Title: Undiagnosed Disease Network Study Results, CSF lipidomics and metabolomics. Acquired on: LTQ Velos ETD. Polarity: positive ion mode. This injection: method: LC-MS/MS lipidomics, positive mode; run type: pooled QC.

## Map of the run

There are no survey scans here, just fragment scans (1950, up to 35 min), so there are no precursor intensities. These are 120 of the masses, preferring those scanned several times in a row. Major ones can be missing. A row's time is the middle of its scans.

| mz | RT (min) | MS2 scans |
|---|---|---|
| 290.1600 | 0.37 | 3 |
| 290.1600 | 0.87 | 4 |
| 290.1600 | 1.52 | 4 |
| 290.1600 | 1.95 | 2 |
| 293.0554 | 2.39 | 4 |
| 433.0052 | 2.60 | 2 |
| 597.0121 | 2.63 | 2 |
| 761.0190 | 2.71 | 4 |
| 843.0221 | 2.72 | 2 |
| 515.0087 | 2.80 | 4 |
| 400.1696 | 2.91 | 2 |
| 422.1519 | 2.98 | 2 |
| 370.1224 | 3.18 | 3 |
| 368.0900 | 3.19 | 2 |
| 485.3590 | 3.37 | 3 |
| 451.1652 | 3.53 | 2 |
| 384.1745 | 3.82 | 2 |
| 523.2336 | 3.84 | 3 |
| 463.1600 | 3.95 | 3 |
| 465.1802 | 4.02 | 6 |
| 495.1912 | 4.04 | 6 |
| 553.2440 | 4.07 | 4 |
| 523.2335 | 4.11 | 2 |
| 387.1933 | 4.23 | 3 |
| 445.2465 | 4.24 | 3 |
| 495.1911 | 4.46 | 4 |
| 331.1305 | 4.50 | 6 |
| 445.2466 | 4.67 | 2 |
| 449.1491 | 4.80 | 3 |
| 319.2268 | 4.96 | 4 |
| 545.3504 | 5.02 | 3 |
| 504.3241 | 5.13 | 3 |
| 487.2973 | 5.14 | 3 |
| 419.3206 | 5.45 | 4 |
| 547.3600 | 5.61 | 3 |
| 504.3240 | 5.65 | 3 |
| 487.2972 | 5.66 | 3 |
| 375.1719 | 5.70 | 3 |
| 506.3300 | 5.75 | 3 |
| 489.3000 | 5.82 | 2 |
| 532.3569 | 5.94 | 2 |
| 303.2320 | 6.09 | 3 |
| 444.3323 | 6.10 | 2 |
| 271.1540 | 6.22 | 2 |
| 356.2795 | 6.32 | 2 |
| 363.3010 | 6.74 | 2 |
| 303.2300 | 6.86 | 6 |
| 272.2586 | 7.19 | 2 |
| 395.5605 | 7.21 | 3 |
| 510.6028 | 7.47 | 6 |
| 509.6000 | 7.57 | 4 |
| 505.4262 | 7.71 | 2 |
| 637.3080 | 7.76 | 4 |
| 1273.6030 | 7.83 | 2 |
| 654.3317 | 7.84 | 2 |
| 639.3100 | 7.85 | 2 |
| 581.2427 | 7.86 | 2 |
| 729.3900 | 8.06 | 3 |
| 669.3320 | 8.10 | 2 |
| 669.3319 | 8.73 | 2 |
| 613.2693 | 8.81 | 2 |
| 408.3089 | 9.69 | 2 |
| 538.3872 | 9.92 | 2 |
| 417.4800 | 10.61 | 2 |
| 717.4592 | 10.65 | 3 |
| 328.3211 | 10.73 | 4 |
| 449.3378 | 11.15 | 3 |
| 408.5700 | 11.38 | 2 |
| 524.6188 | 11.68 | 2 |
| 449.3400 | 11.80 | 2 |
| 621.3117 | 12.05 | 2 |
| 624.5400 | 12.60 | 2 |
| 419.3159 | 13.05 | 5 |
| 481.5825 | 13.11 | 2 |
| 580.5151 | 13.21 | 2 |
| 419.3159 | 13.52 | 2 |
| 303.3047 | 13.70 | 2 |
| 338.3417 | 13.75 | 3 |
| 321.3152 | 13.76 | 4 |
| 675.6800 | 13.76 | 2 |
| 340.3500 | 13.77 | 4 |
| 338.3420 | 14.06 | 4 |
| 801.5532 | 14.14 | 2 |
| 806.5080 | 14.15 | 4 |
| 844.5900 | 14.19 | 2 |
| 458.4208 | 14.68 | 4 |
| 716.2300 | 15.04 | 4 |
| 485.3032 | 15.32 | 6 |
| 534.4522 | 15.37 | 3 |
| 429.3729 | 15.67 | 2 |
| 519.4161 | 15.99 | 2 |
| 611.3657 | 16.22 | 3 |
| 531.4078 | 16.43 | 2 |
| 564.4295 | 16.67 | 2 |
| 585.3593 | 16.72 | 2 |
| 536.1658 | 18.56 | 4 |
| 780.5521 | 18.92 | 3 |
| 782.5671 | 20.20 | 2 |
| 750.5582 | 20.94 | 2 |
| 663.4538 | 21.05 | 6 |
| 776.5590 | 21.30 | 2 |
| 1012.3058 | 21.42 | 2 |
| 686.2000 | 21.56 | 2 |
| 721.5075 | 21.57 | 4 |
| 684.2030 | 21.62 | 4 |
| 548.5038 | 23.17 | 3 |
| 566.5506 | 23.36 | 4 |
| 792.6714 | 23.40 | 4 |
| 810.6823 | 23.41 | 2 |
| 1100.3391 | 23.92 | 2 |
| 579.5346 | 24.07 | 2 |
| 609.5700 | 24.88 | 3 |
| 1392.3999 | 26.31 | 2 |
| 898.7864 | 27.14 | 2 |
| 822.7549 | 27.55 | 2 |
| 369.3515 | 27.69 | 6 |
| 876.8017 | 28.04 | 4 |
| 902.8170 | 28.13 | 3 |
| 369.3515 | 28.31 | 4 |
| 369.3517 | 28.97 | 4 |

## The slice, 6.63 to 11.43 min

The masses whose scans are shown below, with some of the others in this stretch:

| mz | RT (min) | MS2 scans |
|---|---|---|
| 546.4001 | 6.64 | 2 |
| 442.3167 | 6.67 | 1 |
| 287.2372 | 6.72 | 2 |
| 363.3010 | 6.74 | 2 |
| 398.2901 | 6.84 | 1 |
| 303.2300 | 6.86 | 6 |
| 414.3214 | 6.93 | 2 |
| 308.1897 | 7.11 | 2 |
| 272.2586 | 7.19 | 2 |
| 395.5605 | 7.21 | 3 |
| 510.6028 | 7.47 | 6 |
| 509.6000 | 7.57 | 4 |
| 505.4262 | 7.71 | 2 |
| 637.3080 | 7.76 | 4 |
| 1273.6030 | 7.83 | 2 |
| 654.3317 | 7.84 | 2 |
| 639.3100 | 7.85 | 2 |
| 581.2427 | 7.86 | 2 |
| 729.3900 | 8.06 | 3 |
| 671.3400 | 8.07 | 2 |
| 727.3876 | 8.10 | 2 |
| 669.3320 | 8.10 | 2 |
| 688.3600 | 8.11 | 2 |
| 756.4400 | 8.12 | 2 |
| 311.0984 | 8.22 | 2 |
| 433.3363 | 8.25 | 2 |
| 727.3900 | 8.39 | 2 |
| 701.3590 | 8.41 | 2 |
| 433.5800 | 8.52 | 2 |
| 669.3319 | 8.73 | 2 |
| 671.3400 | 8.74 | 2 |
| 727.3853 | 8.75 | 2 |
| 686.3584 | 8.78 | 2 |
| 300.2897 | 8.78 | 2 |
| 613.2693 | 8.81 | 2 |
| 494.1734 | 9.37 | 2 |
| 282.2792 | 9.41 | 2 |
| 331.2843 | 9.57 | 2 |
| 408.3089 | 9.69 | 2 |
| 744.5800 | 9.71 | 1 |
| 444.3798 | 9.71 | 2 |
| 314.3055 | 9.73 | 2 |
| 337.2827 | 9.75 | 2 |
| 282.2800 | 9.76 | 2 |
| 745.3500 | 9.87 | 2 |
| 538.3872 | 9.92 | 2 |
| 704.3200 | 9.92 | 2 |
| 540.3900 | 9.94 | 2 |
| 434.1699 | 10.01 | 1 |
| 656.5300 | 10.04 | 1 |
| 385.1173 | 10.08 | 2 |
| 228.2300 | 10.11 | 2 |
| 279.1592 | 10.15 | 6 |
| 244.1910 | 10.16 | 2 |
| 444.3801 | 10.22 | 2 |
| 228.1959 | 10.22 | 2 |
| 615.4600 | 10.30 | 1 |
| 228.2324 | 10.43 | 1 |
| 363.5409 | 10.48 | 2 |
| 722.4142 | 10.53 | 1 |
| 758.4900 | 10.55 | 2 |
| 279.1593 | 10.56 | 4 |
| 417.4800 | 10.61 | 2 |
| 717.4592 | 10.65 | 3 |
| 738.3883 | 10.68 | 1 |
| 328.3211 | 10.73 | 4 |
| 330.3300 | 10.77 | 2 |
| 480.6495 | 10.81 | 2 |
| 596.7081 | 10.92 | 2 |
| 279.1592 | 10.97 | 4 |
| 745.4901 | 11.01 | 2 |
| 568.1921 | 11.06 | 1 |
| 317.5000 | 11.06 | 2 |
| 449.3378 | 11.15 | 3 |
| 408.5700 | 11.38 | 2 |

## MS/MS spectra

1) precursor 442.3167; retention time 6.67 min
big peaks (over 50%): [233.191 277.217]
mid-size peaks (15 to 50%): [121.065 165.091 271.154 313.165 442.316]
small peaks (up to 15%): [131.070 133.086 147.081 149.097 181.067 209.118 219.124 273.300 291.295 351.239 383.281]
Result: Likely formula C24H40O6 ([M+NH4]+, ion C24H44NO6+).
Annotated peaks: m/z 442.316 C24H44NO6+ precursor; m/z 313.165 C16H25O6+ loss of C8H19N; m/z 277.217 C18H29O2+ loss of C6H15NO4; m/z 271.154 C14H23O5+ loss of C10H21NO; m/z 233.191 C16H25O+; m/z 209.118 C12H17O3+; m/z 165.091 C10H13O2+; m/z 147.081 C10H11O+; m/z 131.070 C6H11O3+; m/z 121.065 C8H9O+

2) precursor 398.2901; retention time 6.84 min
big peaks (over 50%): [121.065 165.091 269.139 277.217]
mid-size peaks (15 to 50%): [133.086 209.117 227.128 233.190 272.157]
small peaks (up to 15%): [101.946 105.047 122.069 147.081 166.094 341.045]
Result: Composition C22H40NO5+; not identified further.
Annotated peaks: m/z 277.217 C18H29O2+ loss of C4H11NO3; m/z 269.139 C14H21O5+ loss of C8H19N; m/z 233.190 C16H25O+ loss of C6H15NO4; m/z 227.128 C12H19O4+ loss of C10H21NO; m/z 209.117 C12H17O3+ loss of C10H23NO2; m/z 165.091 C10H13O2+; m/z 147.081 C10H11O+; m/z 121.065 C8H9O+

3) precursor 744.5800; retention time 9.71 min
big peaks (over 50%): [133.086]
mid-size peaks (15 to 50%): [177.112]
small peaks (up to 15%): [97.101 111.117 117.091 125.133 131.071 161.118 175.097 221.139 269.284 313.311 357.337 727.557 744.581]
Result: [M+NH4]+ of C38H78O12; a weak lead is CCCCCCCCCCCCCCCCOCCOCCOCCOCCOCCOCCOCCOCCOCCOCCOCCO or something close to it. Class: Organooxygen compounds.
Annotated peaks: m/z 744.581 C38H82NO12+ precursor; m/z 313.311 C20H41O2+; m/z 221.139 C10H21O5+; m/z 177.112 C8H17O4+; m/z 133.086 C6H13O3+; m/z 131.071 C6H11O3+; m/z 117.091 C6H13O2+; m/z 111.117 C8H15+; m/z 97.101 C7H13+

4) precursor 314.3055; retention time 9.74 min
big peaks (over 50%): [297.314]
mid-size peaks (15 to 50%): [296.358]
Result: Best ion formula, uncertain: C19H40NO2+. Much of the strong signal is not assigned to this ion.

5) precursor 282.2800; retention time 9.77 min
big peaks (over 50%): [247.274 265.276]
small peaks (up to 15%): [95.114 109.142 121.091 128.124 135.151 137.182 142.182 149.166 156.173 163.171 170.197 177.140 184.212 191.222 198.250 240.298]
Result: Tentatively the lipid FA 18:1 amide (C18H35NO, [M+H]+). A better scan would help confirm this.

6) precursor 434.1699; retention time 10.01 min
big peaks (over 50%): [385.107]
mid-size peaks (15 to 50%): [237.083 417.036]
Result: Best ion formula, uncertain: C22H26F2N3O2S+. A better scan would help confirm this.

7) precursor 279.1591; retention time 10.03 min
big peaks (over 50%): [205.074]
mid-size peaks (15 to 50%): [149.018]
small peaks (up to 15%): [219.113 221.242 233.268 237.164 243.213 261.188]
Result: Composition C16H23O4+; not identified further. A better scan would help confirm this. Much of the strong signal is not assigned to this ion.

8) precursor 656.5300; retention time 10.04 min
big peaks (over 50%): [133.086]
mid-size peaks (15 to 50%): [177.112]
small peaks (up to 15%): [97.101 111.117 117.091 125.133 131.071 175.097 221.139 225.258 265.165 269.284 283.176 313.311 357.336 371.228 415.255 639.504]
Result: [M+NH4]+ of C34H70O10; a weak lead is CCCCCCCCCCCCCCCCOCCOCCOCCOCCOCCOCCOCCOCCOCCO or something close to it. Class: Organooxygen compounds.
Annotated peaks: m/z 639.504 C34H71O10+ loss of NH3; m/z 415.255 C18H39O10+; m/z 313.311 C20H41O2+; m/z 117.091 C6H13O2+; m/z 111.117 C8H15+; m/z 97.101 C7H13+

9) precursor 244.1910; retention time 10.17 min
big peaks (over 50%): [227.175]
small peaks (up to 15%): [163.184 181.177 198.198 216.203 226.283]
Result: Best ion formula, uncertain: C13H26NO3+. A better scan would help confirm this. Much of the strong signal is not assigned to this ion.

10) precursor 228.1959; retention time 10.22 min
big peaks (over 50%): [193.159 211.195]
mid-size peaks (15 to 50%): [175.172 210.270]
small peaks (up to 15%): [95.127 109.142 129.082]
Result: Best ion formula, uncertain: C13H26NO2+.

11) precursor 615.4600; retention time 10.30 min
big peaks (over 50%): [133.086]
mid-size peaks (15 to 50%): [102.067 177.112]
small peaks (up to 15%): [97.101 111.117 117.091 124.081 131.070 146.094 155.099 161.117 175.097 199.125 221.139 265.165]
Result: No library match. No confident formula. Fragments with one fitting formula: 133.086 C6H13O3+, 131.070 C6H11O3+, 117.091 C6H13O2+. Possible markers: 133.086 (polyethylene glycol unit).

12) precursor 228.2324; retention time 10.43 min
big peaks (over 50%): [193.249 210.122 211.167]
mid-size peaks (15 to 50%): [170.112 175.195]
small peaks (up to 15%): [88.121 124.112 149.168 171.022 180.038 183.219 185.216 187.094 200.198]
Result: Best ion formula, uncertain: C14H30NO+. A better scan would help confirm this.

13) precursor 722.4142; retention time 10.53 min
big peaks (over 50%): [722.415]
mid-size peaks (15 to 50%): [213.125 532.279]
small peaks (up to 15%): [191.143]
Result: [M+Na]+ of C42H57N3O6; best candidate, uncertain: Antioxidant TH-1790, Cc1cc(C(C)(C)C)c(O)c(C)c1Cn1c(=O)n(Cc2c(C)cc(C(C)(C)C)c(O)c2C)c(=O)n(Cc2c(C)cc(C(C)(C)C)c(O)c2C)c1=O. Class: Benzene and substituted derivatives.
Annotated peaks: m/z 722.415 C42H57N3NaO6+ precursor; m/z 532.279 C29H39N3NaO5+ loss of C13H18O; m/z 213.125 C13H18NaO+; m/z 191.143 C13H19O+
Structure candidates for C42H57N3O6 [M+Na]+, most likely first: Antioxidant TH-1790, Cc1cc(C(C)(C)C)c(O)c(C)c1Cn1c(=O)n(Cc2c(C)cc(C(C)(C)C)c(O)c2C)c(=O)n(Cc2c(C)cc(C(C)(C)C)c(O)c2C)c1=O: 57%; CCc1cc(Cn2c(=O)n(Cc3cc(CC)c(O)c(C(C)(C)C)c3)c(=O)n(Cc3cc(CC)c(O)c(C(C)(C)C)c3)c2=O)cc(C(C)(C)C)c1O: 4%; CC(C)c1cc(Cn2c(=O)n(Cc3cc(C(C)C)c(O)c(C(C)C)c3)c(=O)n(Cc3cc(C(C)C)c(O)c(C(C)C)c3)c2=O)cc(C(C)C)c1O: 4%; other: 35%

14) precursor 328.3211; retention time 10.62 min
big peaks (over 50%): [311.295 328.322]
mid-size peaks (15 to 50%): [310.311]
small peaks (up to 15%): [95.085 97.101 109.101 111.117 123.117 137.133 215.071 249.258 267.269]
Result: [M+H]+ of C20H41NO2; probably NAE 18:0, CCCCCCCCCCCCCCCCCC(=O)NCCO or a near isomer.
Annotated peaks: m/z 328.322 C20H42NO2+ precursor; m/z 311.295 C20H39O2+ loss of NH3; m/z 310.311 C20H40NO+ loss of H2O; m/z 267.269 C18H35O+ loss of C2H7NO; m/z 123.117 C9H15+; m/z 109.101 C8H13+; m/z 97.101 C7H13+; m/z 95.085 C7H11+

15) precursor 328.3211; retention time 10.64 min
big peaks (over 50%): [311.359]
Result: Composition C20H42NO2+; not identified further. A better scan would help confirm this. Much of the strong signal is not assigned to this ion.

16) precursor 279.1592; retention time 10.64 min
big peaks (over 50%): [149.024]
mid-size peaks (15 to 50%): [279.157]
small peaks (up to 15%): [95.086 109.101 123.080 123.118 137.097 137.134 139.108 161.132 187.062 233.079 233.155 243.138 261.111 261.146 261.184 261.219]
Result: Likely formula C16H22O4 ([M+H]+, ion C16H23O4+).
Annotated peaks: m/z 279.157 C16H23O4+ precursor; m/z 243.138 C16H19O2+ loss of 2 H2O; m/z 149.024 C8H5O3+ loss of C8H18O; m/z 137.097 C9H13O+ loss of C7H10O3; m/z 109.101 C8H13+ loss of C8H10O4

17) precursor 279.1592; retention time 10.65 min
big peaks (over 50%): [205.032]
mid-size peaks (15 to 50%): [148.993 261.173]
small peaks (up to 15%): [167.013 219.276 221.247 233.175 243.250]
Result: Composition C16H23O4+; not identified further. A better scan would help confirm this. Much of the strong signal is not assigned to this ion.

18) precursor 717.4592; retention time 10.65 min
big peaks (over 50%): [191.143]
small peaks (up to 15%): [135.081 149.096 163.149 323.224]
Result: [M+NH4]+ of C42H57N3O6, probably Antioxidant TH-1790, Cc1cc(C(C)(C)C)c(O)c(C)c1Cn1c(=O)n(Cc2c(C)cc(C(C)(C)C)c(O)c2C)c(=O)n(Cc2c(C)cc(C(C)(C)C)c(O)c2C)c1=O.
Annotated peaks: m/z 323.224 C20H27N4+; m/z 191.143 C13H19O+ (piece *Cc1c(C)cc(C(C)(C)C)c(O)c1C); m/z 149.096 C10H13O+; m/z 135.081 C9H11O+
Structure candidates for C42H57N3O6 [M+NH4]+, most likely first: Antioxidant TH-1790, Cc1cc(C(C)(C)C)c(O)c(C)c1Cn1c(=O)n(Cc2c(C)cc(C(C)(C)C)c(O)c2C)c(=O)n(Cc2c(C)cc(C(C)(C)C)c(O)c2C)c1=O: 81%; other: 19%

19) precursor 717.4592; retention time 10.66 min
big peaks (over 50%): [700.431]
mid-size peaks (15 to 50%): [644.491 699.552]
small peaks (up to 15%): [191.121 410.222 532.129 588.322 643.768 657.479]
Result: [M+NH4]+ of C42H57N3O6, probably Antioxidant TH-1790, Cc1cc(C(C)(C)C)c(O)c(C)c1Cn1c(=O)n(Cc2c(C)cc(C(C)(C)C)c(O)c2C)c(=O)n(Cc2c(C)cc(C(C)(C)C)c(O)c2C)c1=O. A better scan would help confirm this.
Annotated peaks: m/z 700.431 C42H58N3O6+ loss of NH3
Structure candidates for C42H57N3O6 [M+NH4]+, most likely first: Antioxidant TH-1790, Cc1cc(C(C)(C)C)c(O)c(C)c1Cn1c(=O)n(Cc2c(C)cc(C(C)(C)C)c(O)c2C)c(=O)n(Cc2c(C)cc(C(C)(C)C)c(O)c2C)c1=O: 76%; other: 24%

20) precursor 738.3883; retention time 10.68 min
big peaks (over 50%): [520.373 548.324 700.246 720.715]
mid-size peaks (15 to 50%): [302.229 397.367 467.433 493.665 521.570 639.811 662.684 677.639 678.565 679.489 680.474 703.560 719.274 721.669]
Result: Elutes with scan 18, and together they fit one molecule, C42H57N3O6, as [M+NH4]+ there and [M+K]+ here. The ion is then C42H57KN3O6+.

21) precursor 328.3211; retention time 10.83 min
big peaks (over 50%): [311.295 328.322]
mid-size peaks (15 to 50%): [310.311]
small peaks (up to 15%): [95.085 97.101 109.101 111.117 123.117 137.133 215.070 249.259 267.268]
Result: [M+H]+ of C20H41NO2; probably NAE 18:0, CCCCCCCCCCCCCCCCCC(=O)NCCO or a near isomer.
Annotated peaks: m/z 328.322 C20H42NO2+ precursor; m/z 311.295 C20H39O2+ loss of NH3; m/z 310.311 C20H40NO+ loss of H2O; m/z 267.268 C18H35O+ loss of C2H7NO; m/z 123.117 C9H15+; m/z 111.117 C8H15+; m/z 109.101 C8H13+; m/z 97.101 C7H13+; m/z 95.085 C7H11+

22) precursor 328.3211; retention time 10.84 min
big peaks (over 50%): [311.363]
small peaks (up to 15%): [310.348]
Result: Composition C20H42NO2+; not identified further. A better scan would help confirm this. Much of the strong signal is not assigned to this ion.

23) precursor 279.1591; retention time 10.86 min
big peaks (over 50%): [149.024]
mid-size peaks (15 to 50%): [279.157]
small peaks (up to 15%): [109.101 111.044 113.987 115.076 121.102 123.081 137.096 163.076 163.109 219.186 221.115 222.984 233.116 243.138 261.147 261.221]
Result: Likely formula C16H22O4 ([M+H]+, ion C16H23O4+).
Annotated peaks: m/z 279.157 C16H23O4+ precursor; m/z 149.024 C8H5O3+ loss of C8H18O; m/z 123.081 C8H11O+ loss of C8H12O3

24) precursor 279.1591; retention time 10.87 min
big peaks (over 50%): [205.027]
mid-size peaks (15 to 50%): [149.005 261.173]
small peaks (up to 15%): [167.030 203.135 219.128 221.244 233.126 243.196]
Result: Composition C16H23O4+; not identified further. A better scan would help confirm this. Much of the strong signal is not assigned to this ion.

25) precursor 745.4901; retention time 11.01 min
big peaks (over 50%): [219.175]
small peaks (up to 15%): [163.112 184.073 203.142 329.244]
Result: [M+NH4]+ of C44H61N3O6; a weak lead is CC(C)(C)c1cc(O)ccc1Cn1c(=O)n(Cc2cc(C(C)(C)C)c(O)c(C(C)(C)C)c2)c(=O)n(Cc2cc(C(C)(C)C)c(O)c(C(C)(C)C)c2)c1=O or something close to it. Another ion of the same compound would help confirm this.
Annotated peaks: m/z 219.175 C15H23O+; m/z 163.112 C11H15O+

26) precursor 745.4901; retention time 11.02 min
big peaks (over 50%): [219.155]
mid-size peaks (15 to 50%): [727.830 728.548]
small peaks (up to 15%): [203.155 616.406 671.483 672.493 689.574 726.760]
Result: Best ion formula, uncertain: C44H65N4O6+. Another ion of the same compound would help confirm this. Much of the strong signal is not assigned to this ion.

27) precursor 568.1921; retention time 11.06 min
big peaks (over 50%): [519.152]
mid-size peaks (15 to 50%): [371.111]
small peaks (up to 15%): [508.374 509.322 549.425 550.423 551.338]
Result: Reads as siloxane background ion. A better scan would help confirm this.

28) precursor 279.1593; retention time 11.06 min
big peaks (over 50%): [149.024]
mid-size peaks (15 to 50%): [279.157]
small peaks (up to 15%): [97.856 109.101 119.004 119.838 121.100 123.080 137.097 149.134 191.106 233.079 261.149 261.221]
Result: Likely formula C16H22O4 ([M+H]+, ion C16H23O4+). A better scan would help confirm this.
Annotated peaks: m/z 279.157 C16H23O4+ precursor; m/z 261.149 C16H21O3+ loss of H2O; m/z 149.024 C8H5O3+ loss of C8H18O; m/z 137.097 C9H13O+ loss of C7H10O3
Structure candidates for C16H22O4 [M+H]+, most likely first: Dibutyl phthalate, CCCCOC(=O)c1ccccc1C(=O)OCCCC: 26%; Diisobutyl phthalate, CC(C)COC(=O)c1ccccc1C(=O)OCC(C)C: 6%; Octyl hydrogen phthalate, CCCCCCCCOC(=O)c1ccccc1C(=O)O: 6%; Butyl isobutyl phthalate, CCCCOC(=O)c1ccccc1C(=O)OCC(C)C: 3%; other: 59%

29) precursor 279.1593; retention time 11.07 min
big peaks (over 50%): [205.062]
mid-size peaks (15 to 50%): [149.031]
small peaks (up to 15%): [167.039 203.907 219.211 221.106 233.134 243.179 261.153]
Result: Composition C16H23O4+; not identified further. A better scan would help confirm this. Much of the strong signal is not assigned to this ion.

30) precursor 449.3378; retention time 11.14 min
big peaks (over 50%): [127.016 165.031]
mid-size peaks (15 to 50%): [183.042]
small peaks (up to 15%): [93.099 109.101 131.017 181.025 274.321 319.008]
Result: Best ion formula, uncertain: C26H45N2O4+. A better scan would help confirm this. Much of the strong signal is not assigned to this ion.

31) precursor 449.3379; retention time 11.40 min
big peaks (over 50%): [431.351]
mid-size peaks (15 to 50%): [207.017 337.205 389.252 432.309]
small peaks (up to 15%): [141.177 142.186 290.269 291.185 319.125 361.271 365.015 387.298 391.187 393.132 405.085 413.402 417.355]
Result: Best ion formula, uncertain: C26H45N2O4+. A better scan would help confirm this.

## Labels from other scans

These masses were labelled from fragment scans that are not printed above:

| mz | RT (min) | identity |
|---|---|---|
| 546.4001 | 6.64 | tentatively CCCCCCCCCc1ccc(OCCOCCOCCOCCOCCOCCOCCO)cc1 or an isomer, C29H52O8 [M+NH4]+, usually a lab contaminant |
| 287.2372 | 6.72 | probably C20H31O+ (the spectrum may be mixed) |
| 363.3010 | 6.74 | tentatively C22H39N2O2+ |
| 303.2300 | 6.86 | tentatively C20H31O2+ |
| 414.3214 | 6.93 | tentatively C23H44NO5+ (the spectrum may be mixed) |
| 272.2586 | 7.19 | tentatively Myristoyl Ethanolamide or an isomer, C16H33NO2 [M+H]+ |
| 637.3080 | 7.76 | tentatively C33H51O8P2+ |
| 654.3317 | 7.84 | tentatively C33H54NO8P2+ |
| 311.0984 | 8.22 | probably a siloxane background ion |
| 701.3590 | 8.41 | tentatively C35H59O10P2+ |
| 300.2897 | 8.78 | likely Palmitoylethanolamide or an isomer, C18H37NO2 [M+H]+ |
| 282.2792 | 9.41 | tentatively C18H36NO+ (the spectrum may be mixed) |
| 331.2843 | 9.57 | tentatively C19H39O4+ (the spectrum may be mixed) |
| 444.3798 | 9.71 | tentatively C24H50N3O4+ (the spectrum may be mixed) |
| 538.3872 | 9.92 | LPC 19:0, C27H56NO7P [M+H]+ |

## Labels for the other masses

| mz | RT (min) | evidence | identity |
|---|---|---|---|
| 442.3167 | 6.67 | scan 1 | probably C24H40O6 [M+NH4]+ |
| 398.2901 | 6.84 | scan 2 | C22H40NO5+ |
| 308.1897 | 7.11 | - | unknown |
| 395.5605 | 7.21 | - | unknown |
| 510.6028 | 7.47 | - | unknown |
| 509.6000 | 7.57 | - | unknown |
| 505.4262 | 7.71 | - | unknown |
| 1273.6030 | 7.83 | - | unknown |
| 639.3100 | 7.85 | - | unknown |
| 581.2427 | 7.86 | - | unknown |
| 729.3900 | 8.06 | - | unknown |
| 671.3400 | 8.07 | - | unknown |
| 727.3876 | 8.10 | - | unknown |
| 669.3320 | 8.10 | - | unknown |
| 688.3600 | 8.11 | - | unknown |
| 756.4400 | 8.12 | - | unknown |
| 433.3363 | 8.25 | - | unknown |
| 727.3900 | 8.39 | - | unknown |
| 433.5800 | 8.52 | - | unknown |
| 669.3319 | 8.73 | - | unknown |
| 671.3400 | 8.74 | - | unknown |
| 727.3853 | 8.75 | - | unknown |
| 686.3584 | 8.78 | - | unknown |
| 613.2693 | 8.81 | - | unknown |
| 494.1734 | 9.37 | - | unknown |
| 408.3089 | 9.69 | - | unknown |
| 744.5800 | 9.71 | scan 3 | tentatively CCCCCCCCCCCCCCCCOCCOCCOCCOCCOCCOCCOCCOCCOCCOCCOCCO or an isomer, C38H78O12 [M+NH4]+, usually a lab contaminant |
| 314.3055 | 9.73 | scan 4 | tentatively C19H40NO2+ (the spectrum may be mixed) |
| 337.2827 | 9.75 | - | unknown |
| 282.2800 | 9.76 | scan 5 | tentatively FA 18:1 amide, C18H35NO [M+H]+, usually a lab contaminant |
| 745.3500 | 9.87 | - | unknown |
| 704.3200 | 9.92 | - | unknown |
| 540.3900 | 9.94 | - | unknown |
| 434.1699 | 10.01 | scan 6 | tentatively C22H26F2N3O2S+ |
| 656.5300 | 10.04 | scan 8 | tentatively CCCCCCCCCCCCCCCCOCCOCCOCCOCCOCCOCCOCCOCCOCCO or an isomer, C34H70O10 [M+NH4]+, usually a lab contaminant |
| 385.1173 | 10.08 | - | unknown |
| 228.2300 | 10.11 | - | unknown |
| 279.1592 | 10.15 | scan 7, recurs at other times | probably C16H23O4+ (the spectrum may be mixed) (perhaps background, or a peak's tail) |
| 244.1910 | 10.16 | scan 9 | tentatively C13H26NO3+ (the spectrum may be mixed) |
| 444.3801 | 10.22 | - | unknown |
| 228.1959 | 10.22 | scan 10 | tentatively C13H26NO2+ |
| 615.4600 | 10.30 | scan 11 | unknown |
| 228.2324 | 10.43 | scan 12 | tentatively C14H30NO+ |
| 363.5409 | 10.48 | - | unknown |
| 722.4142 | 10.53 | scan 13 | tentatively Antioxidant TH-1790, C42H57N3O6 [M+Na]+, usually a lab contaminant |
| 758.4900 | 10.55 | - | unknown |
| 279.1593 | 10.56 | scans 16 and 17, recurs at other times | probably C16H22O4 [M+H]+ (perhaps background, or a peak's tail) |
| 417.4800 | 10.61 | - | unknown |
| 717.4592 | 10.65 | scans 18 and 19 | likely Antioxidant TH-1790, C42H57N3O6 [M+NH4]+, usually a lab contaminant |
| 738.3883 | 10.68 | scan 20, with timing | probably [M+K]+ of the molecule that gives 717.4592 (likely Antioxidant TH-1790), usually a lab contaminant |
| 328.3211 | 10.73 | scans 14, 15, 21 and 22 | likely NAE 18:0 or an isomer, C20H41NO2 [M+H]+ |
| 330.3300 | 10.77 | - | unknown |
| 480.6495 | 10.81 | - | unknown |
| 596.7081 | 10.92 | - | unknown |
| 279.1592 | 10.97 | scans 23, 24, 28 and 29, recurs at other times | probably C16H22O4 [M+H]+ (perhaps background, or a peak's tail) |
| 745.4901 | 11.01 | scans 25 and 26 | tentatively CC(C)(C)c1cc(O)ccc1Cn1c(=O)n(Cc2cc(C(C)(C)C)c(O)c(C(C)(C)C)c2)c(=O)n(Cc2cc(C(C)(C)C)c(O)c(C(C)(C)C)c2)c1=O or an isomer, C44H61N3O6 [M+NH4]+, usually a lab contaminant |
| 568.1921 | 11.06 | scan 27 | probably a siloxane background ion |
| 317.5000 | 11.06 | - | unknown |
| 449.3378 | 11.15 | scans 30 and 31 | tentatively C26H45N2O4+ (the spectrum may be mixed) |
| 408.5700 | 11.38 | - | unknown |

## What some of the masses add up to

- At 10.65 min, 2 masses probably come from one molecule, likely Antioxidant TH-1790 (C42H57N3O6), usually a lab contaminant: 717.4592 [M+NH4]+ and 738.3883 [M+K]+.